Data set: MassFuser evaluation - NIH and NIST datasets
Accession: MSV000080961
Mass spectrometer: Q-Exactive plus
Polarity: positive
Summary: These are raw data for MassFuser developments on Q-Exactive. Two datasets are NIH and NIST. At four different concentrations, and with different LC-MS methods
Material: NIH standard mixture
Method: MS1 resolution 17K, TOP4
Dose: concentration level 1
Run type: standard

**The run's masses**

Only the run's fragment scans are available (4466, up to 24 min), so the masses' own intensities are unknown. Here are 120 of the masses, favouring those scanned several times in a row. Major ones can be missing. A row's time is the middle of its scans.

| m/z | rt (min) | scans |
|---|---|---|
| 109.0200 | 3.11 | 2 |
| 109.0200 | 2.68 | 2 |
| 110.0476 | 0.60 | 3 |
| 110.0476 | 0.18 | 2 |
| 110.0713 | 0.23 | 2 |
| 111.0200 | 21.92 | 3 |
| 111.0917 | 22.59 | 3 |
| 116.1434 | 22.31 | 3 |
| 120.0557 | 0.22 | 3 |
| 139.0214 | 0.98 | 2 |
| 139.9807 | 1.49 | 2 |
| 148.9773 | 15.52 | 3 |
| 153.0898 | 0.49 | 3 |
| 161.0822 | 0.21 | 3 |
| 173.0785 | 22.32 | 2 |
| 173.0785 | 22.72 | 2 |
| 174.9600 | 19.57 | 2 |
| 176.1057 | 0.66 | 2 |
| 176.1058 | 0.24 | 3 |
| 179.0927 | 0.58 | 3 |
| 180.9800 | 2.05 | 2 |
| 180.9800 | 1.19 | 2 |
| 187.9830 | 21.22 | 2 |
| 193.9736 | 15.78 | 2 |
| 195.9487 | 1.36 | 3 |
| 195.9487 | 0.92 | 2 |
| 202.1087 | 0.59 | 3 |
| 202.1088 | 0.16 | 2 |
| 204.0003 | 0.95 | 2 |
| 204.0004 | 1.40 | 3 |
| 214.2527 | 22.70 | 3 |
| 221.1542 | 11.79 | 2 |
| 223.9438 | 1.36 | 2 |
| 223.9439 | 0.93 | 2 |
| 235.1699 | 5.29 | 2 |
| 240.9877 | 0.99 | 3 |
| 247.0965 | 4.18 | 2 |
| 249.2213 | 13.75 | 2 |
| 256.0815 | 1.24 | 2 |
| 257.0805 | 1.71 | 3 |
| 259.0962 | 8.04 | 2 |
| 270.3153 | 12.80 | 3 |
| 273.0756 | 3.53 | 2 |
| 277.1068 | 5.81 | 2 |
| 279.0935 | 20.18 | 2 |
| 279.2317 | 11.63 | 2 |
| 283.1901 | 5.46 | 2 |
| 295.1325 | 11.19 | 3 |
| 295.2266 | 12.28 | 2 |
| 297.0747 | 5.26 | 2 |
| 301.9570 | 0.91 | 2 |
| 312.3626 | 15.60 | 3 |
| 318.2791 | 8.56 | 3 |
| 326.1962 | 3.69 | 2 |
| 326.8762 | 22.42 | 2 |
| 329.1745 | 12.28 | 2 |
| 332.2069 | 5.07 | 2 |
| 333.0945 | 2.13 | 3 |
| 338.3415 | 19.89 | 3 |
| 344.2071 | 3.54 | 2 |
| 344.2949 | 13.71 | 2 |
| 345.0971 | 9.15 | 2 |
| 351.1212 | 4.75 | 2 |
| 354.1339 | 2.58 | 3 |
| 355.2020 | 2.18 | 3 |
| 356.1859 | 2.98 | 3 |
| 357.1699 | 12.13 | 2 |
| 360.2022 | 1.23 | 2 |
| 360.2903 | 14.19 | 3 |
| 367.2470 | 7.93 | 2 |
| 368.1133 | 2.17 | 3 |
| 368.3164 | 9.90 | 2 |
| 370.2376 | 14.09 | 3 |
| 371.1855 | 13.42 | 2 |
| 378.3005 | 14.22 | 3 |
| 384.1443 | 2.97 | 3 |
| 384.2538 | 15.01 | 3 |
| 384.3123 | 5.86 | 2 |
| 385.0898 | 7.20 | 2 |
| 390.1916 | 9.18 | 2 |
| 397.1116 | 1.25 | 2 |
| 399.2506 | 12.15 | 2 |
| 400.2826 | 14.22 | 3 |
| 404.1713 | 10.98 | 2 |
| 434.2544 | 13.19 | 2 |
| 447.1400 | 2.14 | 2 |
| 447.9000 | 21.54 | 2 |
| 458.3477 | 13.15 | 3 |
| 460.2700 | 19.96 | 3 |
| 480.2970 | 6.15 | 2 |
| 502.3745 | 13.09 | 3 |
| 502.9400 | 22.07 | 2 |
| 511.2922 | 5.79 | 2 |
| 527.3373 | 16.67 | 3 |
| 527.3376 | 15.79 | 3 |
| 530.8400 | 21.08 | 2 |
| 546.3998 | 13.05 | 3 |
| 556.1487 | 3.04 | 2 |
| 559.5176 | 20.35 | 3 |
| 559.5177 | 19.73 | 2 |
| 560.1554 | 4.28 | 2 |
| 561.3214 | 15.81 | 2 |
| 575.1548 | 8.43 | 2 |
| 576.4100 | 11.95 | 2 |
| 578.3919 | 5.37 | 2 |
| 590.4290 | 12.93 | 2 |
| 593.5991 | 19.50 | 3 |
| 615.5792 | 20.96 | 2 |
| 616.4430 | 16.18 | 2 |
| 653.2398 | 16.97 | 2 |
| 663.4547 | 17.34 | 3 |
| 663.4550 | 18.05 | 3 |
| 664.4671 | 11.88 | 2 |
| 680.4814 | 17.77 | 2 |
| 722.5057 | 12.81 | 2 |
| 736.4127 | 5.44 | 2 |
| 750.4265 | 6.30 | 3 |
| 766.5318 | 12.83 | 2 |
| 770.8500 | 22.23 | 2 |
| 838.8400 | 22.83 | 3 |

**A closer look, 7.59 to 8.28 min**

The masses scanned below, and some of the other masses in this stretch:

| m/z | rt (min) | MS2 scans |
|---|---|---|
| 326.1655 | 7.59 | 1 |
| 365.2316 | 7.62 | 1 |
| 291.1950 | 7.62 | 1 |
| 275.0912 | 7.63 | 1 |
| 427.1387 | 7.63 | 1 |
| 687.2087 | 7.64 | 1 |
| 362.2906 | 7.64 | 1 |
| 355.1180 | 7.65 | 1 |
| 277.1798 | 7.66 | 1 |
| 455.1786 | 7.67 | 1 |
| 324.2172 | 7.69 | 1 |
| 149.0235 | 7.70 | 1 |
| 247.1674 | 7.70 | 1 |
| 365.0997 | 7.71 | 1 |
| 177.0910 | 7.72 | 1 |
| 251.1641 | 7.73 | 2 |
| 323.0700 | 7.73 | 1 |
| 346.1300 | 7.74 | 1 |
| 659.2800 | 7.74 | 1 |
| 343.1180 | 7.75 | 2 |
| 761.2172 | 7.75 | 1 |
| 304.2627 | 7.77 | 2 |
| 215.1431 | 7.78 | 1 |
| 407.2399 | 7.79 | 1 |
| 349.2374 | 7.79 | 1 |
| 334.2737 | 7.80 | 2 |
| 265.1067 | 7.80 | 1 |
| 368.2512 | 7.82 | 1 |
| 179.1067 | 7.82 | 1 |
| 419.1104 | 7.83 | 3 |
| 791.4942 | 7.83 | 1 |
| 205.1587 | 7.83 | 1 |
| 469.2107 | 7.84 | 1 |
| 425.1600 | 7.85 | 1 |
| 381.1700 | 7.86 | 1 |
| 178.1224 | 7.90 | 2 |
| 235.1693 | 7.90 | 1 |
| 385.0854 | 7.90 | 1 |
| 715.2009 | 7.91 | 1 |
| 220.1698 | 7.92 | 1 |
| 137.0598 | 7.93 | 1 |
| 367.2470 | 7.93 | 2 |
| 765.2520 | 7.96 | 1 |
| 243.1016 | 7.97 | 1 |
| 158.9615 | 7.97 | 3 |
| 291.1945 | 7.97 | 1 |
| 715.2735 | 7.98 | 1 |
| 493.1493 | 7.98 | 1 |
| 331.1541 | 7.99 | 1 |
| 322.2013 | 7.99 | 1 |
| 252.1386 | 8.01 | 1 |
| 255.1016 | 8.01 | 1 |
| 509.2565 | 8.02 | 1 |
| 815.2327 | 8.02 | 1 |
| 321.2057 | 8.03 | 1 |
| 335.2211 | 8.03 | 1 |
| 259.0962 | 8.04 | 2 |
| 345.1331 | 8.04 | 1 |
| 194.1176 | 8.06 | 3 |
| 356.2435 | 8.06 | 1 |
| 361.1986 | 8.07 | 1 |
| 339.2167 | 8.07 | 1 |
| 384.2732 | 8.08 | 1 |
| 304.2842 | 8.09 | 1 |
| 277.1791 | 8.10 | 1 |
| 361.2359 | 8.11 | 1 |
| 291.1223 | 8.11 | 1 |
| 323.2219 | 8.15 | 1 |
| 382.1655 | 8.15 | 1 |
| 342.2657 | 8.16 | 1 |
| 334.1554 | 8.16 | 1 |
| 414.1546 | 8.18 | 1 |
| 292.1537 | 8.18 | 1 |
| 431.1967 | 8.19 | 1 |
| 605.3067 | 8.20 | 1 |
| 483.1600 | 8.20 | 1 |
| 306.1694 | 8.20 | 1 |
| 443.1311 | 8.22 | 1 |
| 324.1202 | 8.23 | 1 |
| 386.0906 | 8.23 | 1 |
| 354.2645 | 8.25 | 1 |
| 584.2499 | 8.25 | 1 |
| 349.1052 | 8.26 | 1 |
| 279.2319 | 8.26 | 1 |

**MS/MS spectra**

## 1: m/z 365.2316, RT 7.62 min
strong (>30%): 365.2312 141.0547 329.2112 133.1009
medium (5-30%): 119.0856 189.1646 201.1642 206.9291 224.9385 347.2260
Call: C21H33O5+; most likely C21H32O5 as [M+H]+. No structure assigned. (p = 0.92).
Candidates for C21H32O5 [M+H]+, with the chance of each: Talarolutin B, CC1CC(=O)C2=C(O1)OC1(C)CCC3C(C)(C)C(O)CC(O)C3(C)C1C2 42%; CC1CC(=O)C2=C(O1)OC1(C)C(O)CC3C(C)(C)C(O)CCC3(C)C1C2 20%; none of these 38%
Peak formulas, by exact mass: 119.0856 C9H11+; 133.1009 C10H13+; 141.0547 C7H9O3+; 189.1646 C14H21+; 201.1642 C15H21+; 329.2112 C21H29O3+; 365.2312 C21H33O5+ (precursor)

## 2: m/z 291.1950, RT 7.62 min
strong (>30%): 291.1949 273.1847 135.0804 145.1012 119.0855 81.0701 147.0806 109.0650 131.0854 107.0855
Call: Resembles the [M+H-H2O]+ spectrum of FA 18:3;O2 (m/z 293.2111); the precursor differs by -H2. Ion formula C18H27O3+. The formula is firmer than the structure.
Peak formulas, by exact mass: 81.0701 C6H9+; 107.0855 C8H11+; 109.0650 C7H9O+; 119.0855 C9H11+; 131.0854 C10H11+; 135.0804 C9H11O+; 145.1012 C11H13+; 147.0806 C10H11O+; 273.1847 C18H25O2+; 291.1949 C18H27O3+ (precursor)

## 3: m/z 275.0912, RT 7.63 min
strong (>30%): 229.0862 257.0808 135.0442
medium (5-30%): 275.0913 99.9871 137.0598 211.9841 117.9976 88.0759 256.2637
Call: C15H15O5+; most likely C15H14O5 as [M+H]+. No structure assigned. (p = 0.89).
Peak formulas, by exact mass: 135.0442 C8H7O2+; 137.0598 C8H9O2+; 229.0862 C14H13O3+; 257.0808 C15H13O4+; 275.0913 C15H15O5+ (precursor)

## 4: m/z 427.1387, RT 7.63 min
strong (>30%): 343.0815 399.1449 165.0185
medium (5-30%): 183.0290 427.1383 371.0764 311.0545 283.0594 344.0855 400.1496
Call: Tentative formulas, best first: C23H23O8+, score 0.85. Top candidate: [M+H]+ of C23H22O8. If C23H23O8+: assigned product ions: 399.1449 C22H23O7+, 371.0764 C19H15O8+, 343.0815 C18H15O7+, 311.0545 C17H11O6+, 283.0594 C16H11O5+, 183.0290 C8H7O5+, 165.0185 C8H5O4+. Neutral losses: CO to 399.1449, C4H8 to 371.0764.

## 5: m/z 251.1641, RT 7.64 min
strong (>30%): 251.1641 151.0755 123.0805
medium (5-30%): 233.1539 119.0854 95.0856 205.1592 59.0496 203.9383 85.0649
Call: The ion is C15H23O3+. (p = 1.00).
Peak formulas, by exact mass: 59.0496 C3H7O+; 85.0649 C5H9O+; 95.0856 C7H11+; 119.0854 C9H11+; 123.0805 C8H11O+; 151.0755 C9H11O2+; 205.1592 C14H21O+; 233.1539 C15H21O2+; 251.1641 C15H23O3+ (precursor)

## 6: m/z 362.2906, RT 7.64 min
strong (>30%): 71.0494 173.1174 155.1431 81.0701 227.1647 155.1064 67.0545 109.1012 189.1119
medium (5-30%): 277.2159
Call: Tentatively the lipid FA 19:1;O3 (C19H36O5, [M+NH4]+). (p = 0.63).
Peak formulas, by exact mass: 67.0545 C5H7+; 71.0494 C4H7O+; 81.0701 C6H9+; 109.1012 C8H13+; 155.1064 C9H15O2+; 155.1431 C10H19O+; 173.1174 C9H17O3+; 189.1119 C9H17O4+; 277.2159 C18H29O2+

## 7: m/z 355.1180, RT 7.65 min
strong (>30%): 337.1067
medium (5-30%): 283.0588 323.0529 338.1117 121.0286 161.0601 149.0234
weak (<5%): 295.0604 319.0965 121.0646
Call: The ion is C20H19O6+. (p = 0.95).
Candidates for C20H18O6 [M+H]+, with the chance of each: erythrinin c, CC(C)(O)C1Cc2c(cc3occ(-c4ccc(O)cc4)c(=O)c3c2O)O1 13%; C=C(C)C(O)Cc1c(O)cc2oc(-c3ccc(O)cc3)cc(=O)c2c1O 6%; CC(C)(O)C1Cc2c(cc(O)c3c(=O)c(-c4ccc(O)cc4)coc23)O1 5%; none of these 76%
Peak formulas, by exact mass: 121.0286 C7H5O2+; 149.0234 C8H5O3+; 161.0601 C10H9O2+; 295.0604 C17H11O5+; 319.0965 C20H15O4+; 337.1067 C20H17O5+

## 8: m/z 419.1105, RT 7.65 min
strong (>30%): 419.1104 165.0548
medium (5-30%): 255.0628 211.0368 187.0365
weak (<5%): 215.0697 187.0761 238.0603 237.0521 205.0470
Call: C22H20NaO7+; most likely C22H20O7 as [M+Na]+. No structure assigned. (p = 0.98).
Peak formulas, by exact mass: 165.0548 C9H9O3+; 187.0365 C9H8NaO3+; 187.0761 C12H11O2+; 205.0470 C9H10NaO4+; 211.0368 C11H8NaO3+; 215.0697 C13H11O3+; 237.0521 C13H10NaO3+; 238.0603 C13H11NaO3+•; 255.0628 C13H12NaO4+; 419.1104 C22H20NaO7+ (precursor)

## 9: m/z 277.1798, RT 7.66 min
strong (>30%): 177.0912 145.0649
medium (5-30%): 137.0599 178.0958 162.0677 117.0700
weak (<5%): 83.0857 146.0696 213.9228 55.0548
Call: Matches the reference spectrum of 6-Gingerol. Formula C17H26O4, ion [M+H-H2O]+, structure CCCCCC(O)CC(=O)CCc1ccc(O)c(OC)c1. Isomers are not excluded.
Peak formulas, by exact mass: 55.0548 C4H7+; 83.0857 C6H11+; 117.0700 C9H9+; 137.0599 C8H9O2+; 145.0649 C10H9O+; 177.0912 C11H13O2+

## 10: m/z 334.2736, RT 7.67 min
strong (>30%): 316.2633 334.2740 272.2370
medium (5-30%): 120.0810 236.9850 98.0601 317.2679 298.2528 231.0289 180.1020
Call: C21H36NO2+; most likely C21H35NO2 as [M+H]+. No structure assigned. (p = 0.79).
Peak formulas, by exact mass: 98.0601 C5H8NO+; 120.0810 C8H10N+; 180.1020 C10H14NO2+; 272.2370 C19H30N+; 298.2528 C21H32N+; 316.2633 C21H34NO+; 334.2740 C21H36NO2+ (precursor)

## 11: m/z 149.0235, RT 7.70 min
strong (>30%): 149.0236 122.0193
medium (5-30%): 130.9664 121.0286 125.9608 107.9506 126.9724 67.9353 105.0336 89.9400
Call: The ion is C8H5O3+. Possibly formed in the source.

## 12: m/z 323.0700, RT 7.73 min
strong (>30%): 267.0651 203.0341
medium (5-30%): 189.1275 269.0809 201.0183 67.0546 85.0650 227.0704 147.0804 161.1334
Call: Best ion formula, uncertain: C16H16ClO5+. Another ion of the same compound would help confirm this. (p = 0.55).
Peak formulas, by exact mass: 67.0546 C5H7+; 85.0650 C5H9O+; 147.0804 C10H11O+; 203.0341 C11H7O4+; 227.0704 C14H11O3+; 269.0809 C16H13O4+

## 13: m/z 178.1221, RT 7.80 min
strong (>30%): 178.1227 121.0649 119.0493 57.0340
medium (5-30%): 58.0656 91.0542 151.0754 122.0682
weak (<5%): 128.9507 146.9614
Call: C11H16NO+; most likely C11H15NO as [M+H]+. No structure assigned. (p = 0.89).
Peak formulas, by exact mass: 57.0340 C3H5O+; 58.0656 C3H8N+; 91.0542 C7H7+; 119.0493 C8H7O+; 121.0649 C8H9O+; 178.1227 C11H16NO+ (precursor)

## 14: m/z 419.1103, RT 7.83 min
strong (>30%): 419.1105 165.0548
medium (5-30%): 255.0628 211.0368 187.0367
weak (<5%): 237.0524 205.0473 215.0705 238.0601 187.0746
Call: C22H20NaO7+; most likely C22H20O7 as [M+Na]+. No structure assigned. (p = 0.98).
Peak formulas, by exact mass: 165.0548 C9H9O3+; 187.0367 C9H8NaO3+; 187.0746 C12H11O2+; 205.0473 C9H10NaO4+; 211.0368 C11H8NaO3+; 215.0705 C13H11O3+; 237.0524 C13H10NaO3+; 255.0628 C13H12NaO4+; 419.1105 C22H20NaO7+ (precursor)

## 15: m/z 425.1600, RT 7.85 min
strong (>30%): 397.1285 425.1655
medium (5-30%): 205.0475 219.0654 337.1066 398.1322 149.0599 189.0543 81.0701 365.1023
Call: Neutral losses: C2H4 to 397.1285. Low-mass fragments fit 81.0701 C6H9+.

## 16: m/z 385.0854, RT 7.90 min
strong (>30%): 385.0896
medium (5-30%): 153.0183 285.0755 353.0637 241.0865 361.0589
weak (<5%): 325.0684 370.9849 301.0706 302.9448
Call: Unknown.

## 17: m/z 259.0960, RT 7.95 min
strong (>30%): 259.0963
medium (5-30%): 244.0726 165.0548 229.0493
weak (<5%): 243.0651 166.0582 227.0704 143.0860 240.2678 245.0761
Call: The ion is C15H15O4+. (p = 1.00).
Peak formulas, by exact mass: 143.0860 C11H11+; 165.0548 C9H9O3+; 227.0704 C14H11O3+; 229.0493 C13H9O4+; 243.0651 C14H11O4+; 244.0726 C14H12O4+•; 259.0963 C15H15O4+ (precursor)

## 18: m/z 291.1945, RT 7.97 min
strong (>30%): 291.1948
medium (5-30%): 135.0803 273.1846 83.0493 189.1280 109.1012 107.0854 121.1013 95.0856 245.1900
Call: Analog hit: Rupestonic acid | C=C(C(=O)O)C1CCC(C)C2CC(=O)C(C)=C2C1 | [M+H]+ | delta +42.0470 | +C3H6. Ion C18H27O3+, neutral C18H26O3. The scaffold is a hypothesis.
Peak formulas, by exact mass: 83.0493 C5H7O+; 95.0856 C7H11+; 107.0854 C8H11+; 109.1012 C8H13+; 121.1013 C9H13+; 135.0803 C9H11O+; 189.1280 C13H17O+; 245.1900 C17H25O+; 273.1846 C18H25O2+; 291.1948 C18H27O3+ (precursor)

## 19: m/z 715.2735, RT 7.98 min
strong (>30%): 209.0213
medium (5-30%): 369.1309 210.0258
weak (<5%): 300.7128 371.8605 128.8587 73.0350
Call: Best ion formula, uncertain: C38H44NaO12+. (p = 0.79).
Candidates for C38H44O12 [M+Na]+, with the chance of each: Torreyanic acid, CCCCCC1OC2C3=C(C(=O)C4(CC=C(C)C(=O)O)OC4C3=O)C1C1C(CCCCC)OC=C3C(=O)C4OC4(CC=C(C)C(=O)O)C(=O)C321 30%; CCCCCC1OC2C3=C(C(=O)C4(CC=C(C)C(=O)O)OC4C3=O)C1C13C(=O)C4(CC=C(C)C(=O)O)OC4C(=O)C1=COC(CCCCC)C23 4%; none of these 66%
Peak formulas, by exact mass: 209.0213 C11H6NaO3+; 369.1309 C19H22NaO6+

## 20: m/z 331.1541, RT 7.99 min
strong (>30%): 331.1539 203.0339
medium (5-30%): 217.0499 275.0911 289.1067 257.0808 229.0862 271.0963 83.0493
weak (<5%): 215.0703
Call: C19H23O5+; most likely C19H22O5 as [M+H]+. No structure assigned. (p = 0.99).
Peak formulas, by exact mass: 83.0493 C5H7O+; 203.0339 C11H7O4+; 215.0703 C13H11O3+; 217.0499 C12H9O4+; 229.0862 C14H13O3+; 257.0808 C15H13O4+; 271.0963 C16H15O4+; 275.0911 C15H15O5+; 289.1067 C16H17O5+; 331.1539 C19H23O5+ (precursor)

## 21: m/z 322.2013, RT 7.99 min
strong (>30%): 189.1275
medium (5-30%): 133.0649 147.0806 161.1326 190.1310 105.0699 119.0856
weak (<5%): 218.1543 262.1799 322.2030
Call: The ion is C18H28NO4+. (p = 0.99).
Peak formulas, by exact mass: 105.0699 C8H9+; 119.0856 C9H11+; 133.0649 C9H9O+; 147.0806 C10H11O+; 161.1326 C12H17+; 189.1275 C13H17O+; 218.1543 C14H20NO+; 322.2030 C18H28NO4+ (precursor)

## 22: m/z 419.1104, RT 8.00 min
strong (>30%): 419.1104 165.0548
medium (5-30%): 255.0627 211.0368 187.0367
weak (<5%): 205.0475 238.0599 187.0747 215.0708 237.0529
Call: The ion is C22H20NaO7+. (p = 0.98). Class: Azaphilones.
Peak formulas, by exact mass: 165.0548 C9H9O3+; 187.0367 C9H8NaO3+; 187.0747 C12H11O2+; 205.0475 C9H10NaO4+; 211.0368 C11H8NaO3+; 215.0708 C13H11O3+; 237.0529 C13H10NaO3+; 255.0627 C13H12NaO4+; 419.1104 C22H20NaO7+ (precursor)

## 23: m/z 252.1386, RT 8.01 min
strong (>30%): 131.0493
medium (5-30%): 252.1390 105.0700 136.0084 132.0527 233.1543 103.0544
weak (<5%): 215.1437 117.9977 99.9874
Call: Tentative formulas, best first: C17H18NO+, score 0.68. Top candidate: [M+H]+ of C17H17NO. If C17H18NO+: assigned ions: 131.0493 C9H7O+, 105.0700 C8H9+, 103.0544 C8H7+.

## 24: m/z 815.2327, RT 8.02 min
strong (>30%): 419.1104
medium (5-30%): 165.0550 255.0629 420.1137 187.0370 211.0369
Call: The ion is C44H40NaO14+. (p = 1.00).
Peak formulas, by exact mass: 165.0550 C9H9O3+; 187.0370 C9H8NaO3+; 211.0369 C11H8NaO3+; 255.0629 C13H12NaO4+; 419.1104 C22H20NaO7+

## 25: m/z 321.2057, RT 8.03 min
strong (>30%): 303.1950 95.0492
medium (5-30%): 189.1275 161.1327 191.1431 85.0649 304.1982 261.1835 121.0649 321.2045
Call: The ion is C19H29O4+. (p = 0.98).
Peak formulas, by exact mass: 85.0649 C5H9O+; 95.0492 C6H7O+; 121.0649 C8H9O+; 161.1327 C12H17+; 189.1275 C13H17O+; 191.1431 C13H19O+; 303.1950 C19H27O3+; 321.2045 C19H29O4+ (precursor)

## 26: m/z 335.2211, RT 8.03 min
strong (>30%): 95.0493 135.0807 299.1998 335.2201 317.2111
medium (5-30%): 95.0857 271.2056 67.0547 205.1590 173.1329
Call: The ion is C20H31O4+. (p = 1.00).
Peak formulas, by exact mass: 67.0547 C5H7+; 95.0493 C6H7O+; 95.0857 C7H11+; 135.0807 C9H11O+; 173.1329 C13H17+; 205.1590 C14H21O+; 271.2056 C19H27O+; 299.1998 C20H27O2+; 317.2111 C20H29O3+; 335.2201 C20H31O4+ (precursor)

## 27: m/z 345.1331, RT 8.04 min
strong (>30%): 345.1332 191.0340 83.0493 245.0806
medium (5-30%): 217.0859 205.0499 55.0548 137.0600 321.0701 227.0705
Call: C19H21O6+; most likely C19H20O6 as [M+H]+. No structure assigned. (p = 0.96).
Peak formulas, by exact mass: 55.0548 C4H7+; 83.0493 C5H7O+; 137.0600 C8H9O2+; 191.0340 C10H7O4+; 205.0499 C11H9O4+; 217.0859 C13H13O3+; 227.0705 C14H11O3+; 245.0806 C14H13O4+; 345.1332 C19H21O6+ (precursor)

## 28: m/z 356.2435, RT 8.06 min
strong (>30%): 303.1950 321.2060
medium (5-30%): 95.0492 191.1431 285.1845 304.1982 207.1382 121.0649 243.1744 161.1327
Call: The ion is C19H34NO5+. (p = 1.00).
Peak formulas, by exact mass: 95.0492 C6H7O+; 121.0649 C8H9O+; 161.1327 C12H17+; 191.1431 C13H19O+; 207.1382 C13H19O2+; 243.1744 C17H23O+; 285.1845 C19H25O2+; 303.1950 C19H27O3+; 321.2060 C19H29O4+

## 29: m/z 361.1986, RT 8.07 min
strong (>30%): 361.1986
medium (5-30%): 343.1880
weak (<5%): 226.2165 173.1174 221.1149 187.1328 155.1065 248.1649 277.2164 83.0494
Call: C19H30NaO5+; most likely C19H30O5 as [M+Na]+. No structure assigned. (p = 0.94).
Peak formulas, by exact mass: 83.0494 C5H7O+; 155.1065 C9H15O2+; 173.1174 C9H17O3+; 187.1328 C10H19O3+; 221.1149 C11H18NaO3+; 277.2164 C18H29O2+; 343.1880 C19H28NaO4+; 361.1986 C19H30NaO5+ (precursor)

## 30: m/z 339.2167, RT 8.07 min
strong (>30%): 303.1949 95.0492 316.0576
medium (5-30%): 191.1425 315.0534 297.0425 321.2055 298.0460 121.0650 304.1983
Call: Elutes with scan 29, and the two masses fit one molecule, C19H30O5, as [M+Na]+ there and [M+H]+ here. The ion is then C19H31O5+.
Peak formulas, by exact mass: 95.0492 C6H7O+; 121.0650 C8H9O+; 191.1425 C13H19O+; 303.1949 C19H27O3+; 321.2055 C19H29O4+

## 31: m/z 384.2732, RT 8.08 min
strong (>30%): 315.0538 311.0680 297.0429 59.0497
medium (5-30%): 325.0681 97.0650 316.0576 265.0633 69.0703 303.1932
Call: Best ion formula, uncertain: C21H38NO5+. This scan alone may not settle the call. Much of the strong signal is not assigned to this ion.

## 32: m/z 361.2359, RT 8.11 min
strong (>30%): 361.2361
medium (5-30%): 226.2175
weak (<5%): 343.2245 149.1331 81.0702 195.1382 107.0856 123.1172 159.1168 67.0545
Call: Best ion formula, uncertain: C20H34NaO4+. This scan alone may not settle the call. (p = 0.73).
Peak formulas, by exact mass: 67.0545 C5H7+; 81.0702 C6H9+; 107.0856 C8H11+; 123.1172 C9H15+; 149.1331 C11H17+; 159.1168 C12H15+; 195.1382 C12H19O2+; 343.2245 C20H32NaO3+; 361.2361 C20H34NaO4+ (precursor)

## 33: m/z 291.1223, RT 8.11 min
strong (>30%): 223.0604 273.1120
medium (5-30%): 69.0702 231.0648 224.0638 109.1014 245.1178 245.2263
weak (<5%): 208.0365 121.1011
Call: C16H19O5+; most likely C16H18O5 as [M+H]+. No structure assigned. (p = 0.87).
Peak formulas, by exact mass: 69.0702 C5H9+; 109.1014 C8H13+; 121.1011 C9H13+; 223.0604 C11H11O5+; 231.0648 C13H11O4+; 245.1178 C15H17O3+; 273.1120 C16H17O4+

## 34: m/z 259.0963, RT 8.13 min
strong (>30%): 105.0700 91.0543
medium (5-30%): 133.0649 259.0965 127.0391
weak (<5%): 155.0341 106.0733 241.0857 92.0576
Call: Formula C15H14O4, ion [M+H]+. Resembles 2',4',6'-Trihydroxydihydrochalcone (O=C(CCc1ccccc1)c1c(O)cc(O)cc1O) but not peak for peak; possibly an isomer.
Peak formulas, by exact mass: 91.0543 C7H7+; 105.0700 C8H9+; 127.0391 C6H7O3+; 133.0649 C9H9O+; 155.0341 C7H7O4+; 241.0857 C15H13O3+; 259.0965 C15H15O4+ (precursor)

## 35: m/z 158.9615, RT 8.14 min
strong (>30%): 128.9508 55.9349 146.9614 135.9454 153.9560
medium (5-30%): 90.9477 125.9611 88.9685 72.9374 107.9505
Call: Likely salt cluster ion. (p = 0.80)

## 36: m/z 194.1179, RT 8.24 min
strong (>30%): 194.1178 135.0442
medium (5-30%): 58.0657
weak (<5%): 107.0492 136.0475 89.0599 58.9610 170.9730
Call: Tentatively (4-carboxyphenyl)methyl-trimethylazanium, C[N+](C)(C)Cc1ccc(C(=O)O)cc1 (C11H16NO2, [M]+). (p = 0.57).
Candidates for C11H16NO2 [M]+, with the chance of each: (4-carboxyphenyl)methyl-trimethylazanium, C[N+](C)(C)Cc1ccc(C(=O)O)cc1 57%; (3-carboxyphenyl)methyl-trimethylazanium, C[N+](C)(C)Cc1cccc(C(=O)O)c1 6%; none of these 37%
Peak formulas, by exact mass: 58.0657 C3H8N+; 107.0492 C7H7O+; 135.0442 C8H7O2+; 194.1178 C11H16NO2+ (precursor)

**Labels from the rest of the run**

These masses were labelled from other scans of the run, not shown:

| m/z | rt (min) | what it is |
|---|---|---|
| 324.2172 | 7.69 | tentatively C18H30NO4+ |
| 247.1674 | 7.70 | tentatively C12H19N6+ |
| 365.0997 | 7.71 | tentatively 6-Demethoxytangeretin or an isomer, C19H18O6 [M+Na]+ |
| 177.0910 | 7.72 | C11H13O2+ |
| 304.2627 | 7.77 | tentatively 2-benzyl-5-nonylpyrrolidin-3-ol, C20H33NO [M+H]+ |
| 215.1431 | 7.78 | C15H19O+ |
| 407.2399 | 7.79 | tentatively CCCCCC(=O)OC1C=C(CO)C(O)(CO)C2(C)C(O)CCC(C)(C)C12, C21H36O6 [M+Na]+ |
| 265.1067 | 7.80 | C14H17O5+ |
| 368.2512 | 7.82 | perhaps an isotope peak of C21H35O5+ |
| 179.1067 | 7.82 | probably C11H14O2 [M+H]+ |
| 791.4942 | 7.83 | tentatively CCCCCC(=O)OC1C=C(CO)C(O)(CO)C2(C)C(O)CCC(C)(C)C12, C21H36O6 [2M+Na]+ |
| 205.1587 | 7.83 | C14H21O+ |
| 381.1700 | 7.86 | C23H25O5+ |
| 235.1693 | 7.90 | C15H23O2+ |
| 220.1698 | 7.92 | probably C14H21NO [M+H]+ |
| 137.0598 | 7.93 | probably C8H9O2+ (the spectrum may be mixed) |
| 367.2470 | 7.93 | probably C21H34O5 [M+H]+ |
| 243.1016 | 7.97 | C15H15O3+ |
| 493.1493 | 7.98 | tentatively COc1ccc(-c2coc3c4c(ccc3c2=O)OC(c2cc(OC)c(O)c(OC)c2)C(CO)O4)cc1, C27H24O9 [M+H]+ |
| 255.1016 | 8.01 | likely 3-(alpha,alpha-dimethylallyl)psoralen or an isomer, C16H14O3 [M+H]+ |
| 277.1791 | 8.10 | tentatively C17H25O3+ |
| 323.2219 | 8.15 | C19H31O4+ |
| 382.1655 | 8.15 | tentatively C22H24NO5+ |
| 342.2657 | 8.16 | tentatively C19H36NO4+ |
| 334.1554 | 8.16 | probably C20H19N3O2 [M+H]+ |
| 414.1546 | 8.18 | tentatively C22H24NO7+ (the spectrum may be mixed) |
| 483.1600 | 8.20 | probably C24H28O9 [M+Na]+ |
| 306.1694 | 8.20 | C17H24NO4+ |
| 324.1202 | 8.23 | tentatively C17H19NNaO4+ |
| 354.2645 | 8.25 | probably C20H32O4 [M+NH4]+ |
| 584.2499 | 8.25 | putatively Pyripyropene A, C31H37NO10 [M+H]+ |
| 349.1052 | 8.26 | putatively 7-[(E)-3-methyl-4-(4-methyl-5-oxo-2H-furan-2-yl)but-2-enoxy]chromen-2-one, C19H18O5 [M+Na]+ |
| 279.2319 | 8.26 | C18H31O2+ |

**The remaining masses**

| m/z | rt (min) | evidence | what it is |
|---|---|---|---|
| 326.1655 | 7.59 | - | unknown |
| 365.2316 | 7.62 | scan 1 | probably C21H32O5 [M+H]+ |
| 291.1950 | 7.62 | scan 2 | C18H27O3+ |
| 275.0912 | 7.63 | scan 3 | probably C15H14O5 [M+H]+ |
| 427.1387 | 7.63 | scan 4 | unknown |
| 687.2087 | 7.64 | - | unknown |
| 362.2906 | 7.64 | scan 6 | tentatively FA 19:1;O3, C19H36O5 [M+NH4]+ |
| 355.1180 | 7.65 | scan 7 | C20H19O6+ |
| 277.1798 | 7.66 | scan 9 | putatively 6-Gingerol, C17H26O4 [M+H-H2O]+ |
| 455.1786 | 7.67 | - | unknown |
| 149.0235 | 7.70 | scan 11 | probably C8H5O3+ |
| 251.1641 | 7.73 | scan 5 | C15H23O3+ |
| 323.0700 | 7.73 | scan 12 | tentatively C16H16ClO5+ |
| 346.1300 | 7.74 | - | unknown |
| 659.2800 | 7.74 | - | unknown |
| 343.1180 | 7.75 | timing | probably [M+H]+ of the molecule that gives 365.0997 (tentatively 6-Demethoxytangeretin or an isomer) |
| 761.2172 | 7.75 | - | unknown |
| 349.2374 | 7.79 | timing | probably [M+H-2H2O]+ of the molecule that gives 791.4942 (C21H36O6) |
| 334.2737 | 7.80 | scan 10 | probably C21H35NO2 [M+H]+ |
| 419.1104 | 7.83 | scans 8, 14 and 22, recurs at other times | probably C22H20O7 [M+Na]+ (perhaps background, or a peak's tail) |
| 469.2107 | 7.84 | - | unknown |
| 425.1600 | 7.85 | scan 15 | unknown |
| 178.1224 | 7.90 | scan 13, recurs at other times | probably C11H15NO [M+H]+ (perhaps background, or a peak's tail) |
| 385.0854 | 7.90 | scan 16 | unknown |
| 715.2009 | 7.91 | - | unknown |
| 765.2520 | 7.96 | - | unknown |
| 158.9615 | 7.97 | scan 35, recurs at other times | probably a salt cluster ion (perhaps background, or a peak's tail) |
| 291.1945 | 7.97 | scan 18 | probably C18H26O3 [M+H]+ |
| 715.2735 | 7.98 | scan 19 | tentatively C38H44NaO12+ |
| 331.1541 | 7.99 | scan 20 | probably C19H22O5 [M+H]+ |
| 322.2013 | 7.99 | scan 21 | C18H28NO4+ |
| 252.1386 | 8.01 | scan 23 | unknown |
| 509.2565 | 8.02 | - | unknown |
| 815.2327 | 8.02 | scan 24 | C44H40NaO14+ |
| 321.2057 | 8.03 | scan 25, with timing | probably [M+H-H2O]+ of the molecule that gives 339.2167 (C19H30O5) |
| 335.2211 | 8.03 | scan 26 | C20H31O4+ |
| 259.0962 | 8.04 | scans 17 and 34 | tentatively 2',4',6'-Trihydroxydihydrochalcone or an isomer, C15H14O4 [M+H]+ |
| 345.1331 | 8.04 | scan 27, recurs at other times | probably C19H20O6 [M+H]+ (perhaps background, or a peak's tail) |
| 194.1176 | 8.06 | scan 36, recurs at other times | tentatively (4-carboxyphenyl)methyl-trimethylazanium, C11H16NO2 [M]+, usually a lab contaminant (perhaps background, or a peak's tail) |
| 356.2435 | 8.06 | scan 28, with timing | probably [M+NH4]+ of the molecule that gives 339.2167 (C19H30O5) |
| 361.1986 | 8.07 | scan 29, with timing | probably [M+Na]+ of the molecule that gives 339.2167 (C19H30O5) |
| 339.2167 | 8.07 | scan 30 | probably C19H30O5 [M+H]+ |
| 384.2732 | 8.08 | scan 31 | tentatively C21H38NO5+ (the spectrum may be mixed) |
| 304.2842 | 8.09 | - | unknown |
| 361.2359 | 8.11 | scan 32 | tentatively C20H34NaO4+ |
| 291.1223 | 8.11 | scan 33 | probably C16H18O5 [M+H]+ |
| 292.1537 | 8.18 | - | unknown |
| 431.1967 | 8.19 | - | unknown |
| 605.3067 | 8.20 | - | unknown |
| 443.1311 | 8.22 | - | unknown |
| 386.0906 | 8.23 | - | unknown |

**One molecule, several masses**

- At 7.71 min, 2 masses probably come from one molecule, tentatively 6-Demethoxytangeretin or an isomer (C19H18O6): 365.0997 [M+Na]+ and 343.1180 [M+H]+.
- At 7.83 min, 2 masses probably come from one molecule, tentatively CCCCCC(=O)OC1C=C(CO)C(O)(CO)C2(C)C(O)CCC(C)(C)C12 (C21H36O6): 791.4942 [2M+Na]+ and 349.2374 [M+H-2H2O]+.
- At 8.07 min, 4 masses probably come from one molecule, C19H30O5: 339.2167 [M+H]+, 361.1986 [M+Na]+, 356.2435 [M+NH4]+ and 321.2057 [M+H-H2O]+.